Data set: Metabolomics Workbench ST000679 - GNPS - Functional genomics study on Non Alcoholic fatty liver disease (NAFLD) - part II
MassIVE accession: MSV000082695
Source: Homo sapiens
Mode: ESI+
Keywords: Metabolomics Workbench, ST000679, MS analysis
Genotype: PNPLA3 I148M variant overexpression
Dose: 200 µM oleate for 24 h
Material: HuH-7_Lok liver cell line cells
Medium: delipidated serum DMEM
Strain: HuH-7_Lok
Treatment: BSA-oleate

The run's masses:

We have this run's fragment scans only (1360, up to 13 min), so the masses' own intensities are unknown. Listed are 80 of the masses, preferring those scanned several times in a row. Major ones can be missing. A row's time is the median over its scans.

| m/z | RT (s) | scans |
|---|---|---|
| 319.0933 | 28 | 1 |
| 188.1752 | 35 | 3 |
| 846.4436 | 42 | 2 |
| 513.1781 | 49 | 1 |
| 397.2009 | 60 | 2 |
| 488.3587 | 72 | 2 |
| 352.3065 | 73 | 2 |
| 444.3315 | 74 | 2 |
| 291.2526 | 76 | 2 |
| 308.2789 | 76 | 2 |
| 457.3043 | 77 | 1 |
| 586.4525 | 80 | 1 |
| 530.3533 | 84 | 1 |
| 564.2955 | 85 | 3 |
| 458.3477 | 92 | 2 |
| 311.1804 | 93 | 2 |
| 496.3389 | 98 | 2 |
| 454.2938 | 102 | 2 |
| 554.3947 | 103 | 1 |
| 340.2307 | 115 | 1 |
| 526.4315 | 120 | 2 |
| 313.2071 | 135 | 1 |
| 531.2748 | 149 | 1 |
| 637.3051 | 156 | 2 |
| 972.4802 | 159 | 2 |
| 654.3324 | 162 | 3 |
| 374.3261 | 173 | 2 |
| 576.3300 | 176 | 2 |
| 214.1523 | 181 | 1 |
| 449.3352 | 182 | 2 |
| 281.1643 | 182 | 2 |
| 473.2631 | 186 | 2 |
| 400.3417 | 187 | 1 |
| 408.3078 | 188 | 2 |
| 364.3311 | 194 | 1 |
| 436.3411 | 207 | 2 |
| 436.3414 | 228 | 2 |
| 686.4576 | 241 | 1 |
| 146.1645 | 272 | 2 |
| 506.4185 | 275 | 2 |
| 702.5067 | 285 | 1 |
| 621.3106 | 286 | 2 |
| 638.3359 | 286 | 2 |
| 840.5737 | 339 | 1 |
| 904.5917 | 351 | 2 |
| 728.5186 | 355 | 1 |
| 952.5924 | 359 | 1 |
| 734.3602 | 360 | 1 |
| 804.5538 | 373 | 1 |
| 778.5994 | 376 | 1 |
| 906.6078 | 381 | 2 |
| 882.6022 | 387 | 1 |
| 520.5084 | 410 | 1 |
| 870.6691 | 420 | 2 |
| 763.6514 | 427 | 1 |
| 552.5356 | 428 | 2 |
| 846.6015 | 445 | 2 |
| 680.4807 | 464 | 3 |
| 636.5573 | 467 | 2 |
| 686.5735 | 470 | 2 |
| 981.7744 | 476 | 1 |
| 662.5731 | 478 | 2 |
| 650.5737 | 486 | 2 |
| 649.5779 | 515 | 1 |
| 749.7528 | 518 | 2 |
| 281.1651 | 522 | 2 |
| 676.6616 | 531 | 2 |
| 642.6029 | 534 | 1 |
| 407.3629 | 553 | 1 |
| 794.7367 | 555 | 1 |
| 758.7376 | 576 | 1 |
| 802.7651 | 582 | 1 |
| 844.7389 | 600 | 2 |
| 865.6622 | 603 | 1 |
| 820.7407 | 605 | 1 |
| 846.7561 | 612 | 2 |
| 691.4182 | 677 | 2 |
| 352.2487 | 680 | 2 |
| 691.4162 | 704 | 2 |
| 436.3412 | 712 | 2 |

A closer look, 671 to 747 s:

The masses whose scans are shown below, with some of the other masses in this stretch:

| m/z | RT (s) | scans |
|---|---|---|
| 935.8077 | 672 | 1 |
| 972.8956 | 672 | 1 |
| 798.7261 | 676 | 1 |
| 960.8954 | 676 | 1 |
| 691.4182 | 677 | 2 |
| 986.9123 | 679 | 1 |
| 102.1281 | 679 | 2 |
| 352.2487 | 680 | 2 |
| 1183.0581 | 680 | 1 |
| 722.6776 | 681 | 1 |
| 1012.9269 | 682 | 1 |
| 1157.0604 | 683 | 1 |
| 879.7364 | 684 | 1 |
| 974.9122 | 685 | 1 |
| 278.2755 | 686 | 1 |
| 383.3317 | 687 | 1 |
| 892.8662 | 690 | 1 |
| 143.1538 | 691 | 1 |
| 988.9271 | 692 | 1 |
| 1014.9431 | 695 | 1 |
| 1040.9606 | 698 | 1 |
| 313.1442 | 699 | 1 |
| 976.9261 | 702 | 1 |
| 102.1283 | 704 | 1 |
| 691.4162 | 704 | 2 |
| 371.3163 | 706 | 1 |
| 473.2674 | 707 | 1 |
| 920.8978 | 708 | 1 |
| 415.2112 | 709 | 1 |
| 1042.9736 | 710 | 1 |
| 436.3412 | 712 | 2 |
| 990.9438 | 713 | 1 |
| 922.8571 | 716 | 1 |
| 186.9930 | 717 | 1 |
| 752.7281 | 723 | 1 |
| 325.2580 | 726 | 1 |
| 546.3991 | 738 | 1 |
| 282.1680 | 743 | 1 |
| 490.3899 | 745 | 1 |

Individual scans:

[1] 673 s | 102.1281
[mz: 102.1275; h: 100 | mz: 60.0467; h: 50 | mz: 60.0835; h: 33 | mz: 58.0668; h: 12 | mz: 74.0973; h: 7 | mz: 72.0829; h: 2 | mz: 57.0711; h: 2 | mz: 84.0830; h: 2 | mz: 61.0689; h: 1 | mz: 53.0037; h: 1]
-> Best ion formula, uncertain: C6H16N+. Possibly formed in the source.

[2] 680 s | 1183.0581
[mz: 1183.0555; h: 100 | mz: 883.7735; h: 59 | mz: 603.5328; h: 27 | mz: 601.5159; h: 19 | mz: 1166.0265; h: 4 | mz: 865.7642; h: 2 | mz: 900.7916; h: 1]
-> Ion C75H140NO8+, likely [M+NH4]+ of C75H136O8; structure open. Estimated probability 0.91. Likely class: Glycerolipids.
Peak assignments: m/z 883.7735 C57H103O6+; m/z 1166.0265 C75H137O8+ (NH3 lost); m/z 1183.0555 precursor

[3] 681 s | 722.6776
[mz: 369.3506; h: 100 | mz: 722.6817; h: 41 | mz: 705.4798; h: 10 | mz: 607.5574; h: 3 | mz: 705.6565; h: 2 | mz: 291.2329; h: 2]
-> Lipid: CE 22:2 (C49H84O2, [M+NH4]+).
Peak assignments: m/z 369.3506 C27H45+; m/z 722.6817 precursor

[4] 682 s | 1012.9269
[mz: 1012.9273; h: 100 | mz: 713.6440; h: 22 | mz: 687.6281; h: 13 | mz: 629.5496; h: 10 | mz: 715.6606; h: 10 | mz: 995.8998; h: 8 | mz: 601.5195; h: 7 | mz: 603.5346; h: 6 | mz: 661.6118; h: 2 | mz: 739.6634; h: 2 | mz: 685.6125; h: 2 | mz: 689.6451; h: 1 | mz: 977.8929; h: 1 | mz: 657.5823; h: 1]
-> Lipid: TG 62:4 (C65H118O6, [M+NH4]+).
Peak assignments: m/z 601.5195 C39H69O4+; m/z 603.5346 C39H71O4+; m/z 629.5496 C41H73O4+; m/z 657.5823 C43H77O4+; m/z 661.6118 C43H81O4+; m/z 685.6125 C45H81O4+; m/z 687.6281 C45H83O4+; m/z 689.6451 C45H85O4+; m/z 713.6440 C47H85O4+; m/z 715.6606 C47H87O4+; m/z 739.6634 C49H87O4+; m/z 977.8929 C65H117O5+ (H2O + NH3 lost); m/z 995.8998 C65H119O6+ (NH3 lost); m/z 1012.9273 precursor

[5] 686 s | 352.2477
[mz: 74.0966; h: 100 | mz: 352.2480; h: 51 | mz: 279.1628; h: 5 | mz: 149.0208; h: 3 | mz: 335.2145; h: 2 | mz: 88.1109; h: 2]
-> The ion is C20H34NO4+. This scan alone may not settle the call. Estimated probability 0.93.
Peak assignments: m/z 74.0966 C4H12N+; m/z 352.2480 precursor

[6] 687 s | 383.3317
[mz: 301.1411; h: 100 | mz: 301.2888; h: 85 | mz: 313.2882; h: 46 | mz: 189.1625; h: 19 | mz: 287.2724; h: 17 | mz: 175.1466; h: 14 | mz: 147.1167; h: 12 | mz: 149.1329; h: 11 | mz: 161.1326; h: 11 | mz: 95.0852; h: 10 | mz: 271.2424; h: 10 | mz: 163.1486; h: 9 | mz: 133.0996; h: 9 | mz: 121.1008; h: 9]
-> Small ions: 163.1486 C12H19+, 161.1326 C12H17+, 149.1329 C11H17+, 147.1167 C11H15+, 121.1008 C9H13+, 95.0852 C7H11+. No confident formula. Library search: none.

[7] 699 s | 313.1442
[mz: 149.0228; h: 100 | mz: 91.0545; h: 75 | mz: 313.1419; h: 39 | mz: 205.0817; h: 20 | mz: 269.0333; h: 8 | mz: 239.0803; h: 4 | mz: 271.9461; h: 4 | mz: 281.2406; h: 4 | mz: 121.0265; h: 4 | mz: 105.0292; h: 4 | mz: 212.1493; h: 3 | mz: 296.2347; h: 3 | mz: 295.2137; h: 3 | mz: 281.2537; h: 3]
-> Best ion formula, uncertain: C19H21O4+. This spectrum alone may not be enough to confirm it. Estimated probability 0.59.
Ranked candidates for C19H20O4 [M+H]+: 48% Benzyl butyl phthalate, CCCCOC(=O)c1ccccc1C(=O)OCc1ccccc1; 52% not listed
Peak assignments: m/z 91.0545 C7H7+; m/z 149.0228 C8H5O3+; m/z 313.1419 precursor

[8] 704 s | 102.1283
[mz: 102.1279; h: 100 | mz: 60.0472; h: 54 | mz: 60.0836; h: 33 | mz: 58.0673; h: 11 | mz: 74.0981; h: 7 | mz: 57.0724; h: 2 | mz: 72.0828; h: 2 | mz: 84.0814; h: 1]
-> Best ion formula, uncertain: C6H16N+.

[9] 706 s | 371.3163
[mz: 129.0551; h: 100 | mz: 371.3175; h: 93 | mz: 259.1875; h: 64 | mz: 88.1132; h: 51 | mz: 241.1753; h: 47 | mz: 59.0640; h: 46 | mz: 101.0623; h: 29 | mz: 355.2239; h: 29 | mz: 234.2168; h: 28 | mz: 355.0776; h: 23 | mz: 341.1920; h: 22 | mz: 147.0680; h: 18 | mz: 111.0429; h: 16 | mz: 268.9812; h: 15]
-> Best ion formula, uncertain: C22H43O4+. This scan alone may not settle the call.

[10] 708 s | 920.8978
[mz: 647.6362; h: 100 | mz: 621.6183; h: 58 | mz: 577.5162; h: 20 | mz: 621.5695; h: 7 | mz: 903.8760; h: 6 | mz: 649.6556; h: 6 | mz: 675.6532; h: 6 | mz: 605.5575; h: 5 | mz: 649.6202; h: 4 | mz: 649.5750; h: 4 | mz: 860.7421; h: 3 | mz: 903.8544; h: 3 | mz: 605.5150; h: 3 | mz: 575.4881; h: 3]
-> Best ion formula, uncertain: C59H118NO5+.
Peak assignments: m/z 621.6183 C41H81O3+; m/z 647.6362 C43H83O3+; m/z 903.8760 C59H115O5+ (NH3 lost)

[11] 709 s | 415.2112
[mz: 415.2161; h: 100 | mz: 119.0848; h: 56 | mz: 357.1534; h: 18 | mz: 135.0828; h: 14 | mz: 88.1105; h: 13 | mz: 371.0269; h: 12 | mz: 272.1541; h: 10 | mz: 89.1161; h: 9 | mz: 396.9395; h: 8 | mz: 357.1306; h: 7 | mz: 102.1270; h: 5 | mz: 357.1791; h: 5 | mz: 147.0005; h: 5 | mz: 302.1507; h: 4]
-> Best ion formula, uncertain: C24H31O6+.

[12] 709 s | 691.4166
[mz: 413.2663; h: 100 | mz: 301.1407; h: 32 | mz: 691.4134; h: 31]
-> Best ion formula, uncertain: C40H60NaO8+. Estimated probability 0.64.
Peak assignments: m/z 301.1407 C16H22NaO4+; m/z 691.4134 precursor

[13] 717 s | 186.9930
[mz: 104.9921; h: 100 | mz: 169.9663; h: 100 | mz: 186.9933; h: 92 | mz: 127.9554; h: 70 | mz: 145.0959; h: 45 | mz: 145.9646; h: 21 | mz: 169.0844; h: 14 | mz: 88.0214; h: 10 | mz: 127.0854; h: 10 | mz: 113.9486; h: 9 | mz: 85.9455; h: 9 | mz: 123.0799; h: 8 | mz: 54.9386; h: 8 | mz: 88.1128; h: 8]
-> Precursor loses NH3 to 169.9663. No confident formula. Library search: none.

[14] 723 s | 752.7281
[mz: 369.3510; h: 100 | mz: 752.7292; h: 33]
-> [M+NH4]+ of CE 24:1, C51H90O2 (rule-based lipid annotation).
Peak assignments: m/z 369.3510 C27H45+; m/z 752.7292 precursor

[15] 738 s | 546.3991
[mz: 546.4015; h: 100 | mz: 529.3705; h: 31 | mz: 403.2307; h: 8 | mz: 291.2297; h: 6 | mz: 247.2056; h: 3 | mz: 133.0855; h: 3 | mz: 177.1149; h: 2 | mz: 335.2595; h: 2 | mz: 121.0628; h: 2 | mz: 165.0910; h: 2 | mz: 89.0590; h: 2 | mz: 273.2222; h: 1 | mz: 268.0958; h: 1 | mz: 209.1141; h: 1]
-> Ion C29H56NO8+, likely [M+NH4]+ of C29H52O8; structure open. Estimated probability 0.97. Likely class: Benzene and substituted derivatives.
Ranked candidates for C29H52O8 [M+NH4]+: 16% CCCCCCC(C)(C)c1ccc(OCCOCCOCCOCCOCCOCCOCCO)cc1; 15% CCCCCCCCCc1ccc(OCCOCCOCCOCCOCCOCCOCCO)cc1; 5% CCC(C)CCC(CC)c1ccc(OCCOCCOCCOCCOCCOCCOCCO)cc1; 4% CC(C)CCCCCCc1ccc(OCCOCCOCCOCCOCCOCCOCCO)cc1; 60% not listed
Peak assignments: m/z 165.0910 C10H13O2+; m/z 247.2056 C17H27O+; m/z 273.2222 C19H29O+; m/z 403.2307 C20H35O8+; m/z 529.3705 C29H53O8+ (NH3 lost); m/z 546.4015 precursor

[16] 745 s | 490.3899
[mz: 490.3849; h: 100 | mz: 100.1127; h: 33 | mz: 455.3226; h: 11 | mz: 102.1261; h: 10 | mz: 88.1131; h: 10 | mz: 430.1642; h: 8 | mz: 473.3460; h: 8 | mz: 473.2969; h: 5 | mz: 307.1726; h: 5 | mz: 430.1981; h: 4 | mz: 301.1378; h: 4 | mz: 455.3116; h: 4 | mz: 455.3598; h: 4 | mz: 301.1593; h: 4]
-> Small ions: 100.1127 C6H14N+. No confident formula. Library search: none.

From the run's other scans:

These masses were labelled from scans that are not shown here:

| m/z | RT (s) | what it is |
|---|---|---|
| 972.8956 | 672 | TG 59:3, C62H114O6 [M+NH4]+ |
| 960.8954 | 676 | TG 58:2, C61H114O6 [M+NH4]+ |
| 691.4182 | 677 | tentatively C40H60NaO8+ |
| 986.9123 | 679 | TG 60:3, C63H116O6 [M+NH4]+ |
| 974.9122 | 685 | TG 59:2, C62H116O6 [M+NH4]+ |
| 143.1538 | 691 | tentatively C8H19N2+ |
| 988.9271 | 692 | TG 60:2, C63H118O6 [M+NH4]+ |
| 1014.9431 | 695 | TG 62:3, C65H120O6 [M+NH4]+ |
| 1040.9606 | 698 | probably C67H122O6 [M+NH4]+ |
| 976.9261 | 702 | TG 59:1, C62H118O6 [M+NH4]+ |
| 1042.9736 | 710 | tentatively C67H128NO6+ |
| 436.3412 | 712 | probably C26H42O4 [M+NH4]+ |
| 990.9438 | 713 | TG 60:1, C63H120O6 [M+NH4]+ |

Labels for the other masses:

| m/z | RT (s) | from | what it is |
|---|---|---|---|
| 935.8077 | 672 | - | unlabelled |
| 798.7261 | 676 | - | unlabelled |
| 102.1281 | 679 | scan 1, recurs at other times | tentatively C6H16N+ (perhaps background, or a peak's tail) |
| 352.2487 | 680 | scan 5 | probably C20H34NO4+ |
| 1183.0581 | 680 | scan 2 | probably C75H136O8 [M+NH4]+ |
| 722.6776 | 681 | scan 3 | CE 22:2, C49H84O2 [M+NH4]+ |
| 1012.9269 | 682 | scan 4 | TG 62:4, C65H118O6 [M+NH4]+ |
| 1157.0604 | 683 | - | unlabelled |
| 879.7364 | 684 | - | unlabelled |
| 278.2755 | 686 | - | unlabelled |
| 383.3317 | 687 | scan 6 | unlabelled |
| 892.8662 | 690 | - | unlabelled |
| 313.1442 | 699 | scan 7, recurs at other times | tentatively C19H21O4+ (perhaps background, or a peak's tail) |
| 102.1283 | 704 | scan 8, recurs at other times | tentatively C6H16N+ (perhaps background, or a peak's tail) |
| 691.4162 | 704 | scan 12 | tentatively C40H60NaO8+ |
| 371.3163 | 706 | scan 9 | tentatively C22H43O4+ |
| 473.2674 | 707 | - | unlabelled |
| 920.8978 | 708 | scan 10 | tentatively C59H118NO5+ |
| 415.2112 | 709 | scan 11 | tentatively C24H31O6+ |
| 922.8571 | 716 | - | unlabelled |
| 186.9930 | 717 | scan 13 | unlabelled |
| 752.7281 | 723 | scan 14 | CE 24:1, C51H90O2 [M+NH4]+ |
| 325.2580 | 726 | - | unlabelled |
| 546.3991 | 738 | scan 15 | probably C29H52O8 [M+NH4]+ |
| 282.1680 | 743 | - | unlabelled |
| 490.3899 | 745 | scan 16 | unlabelled |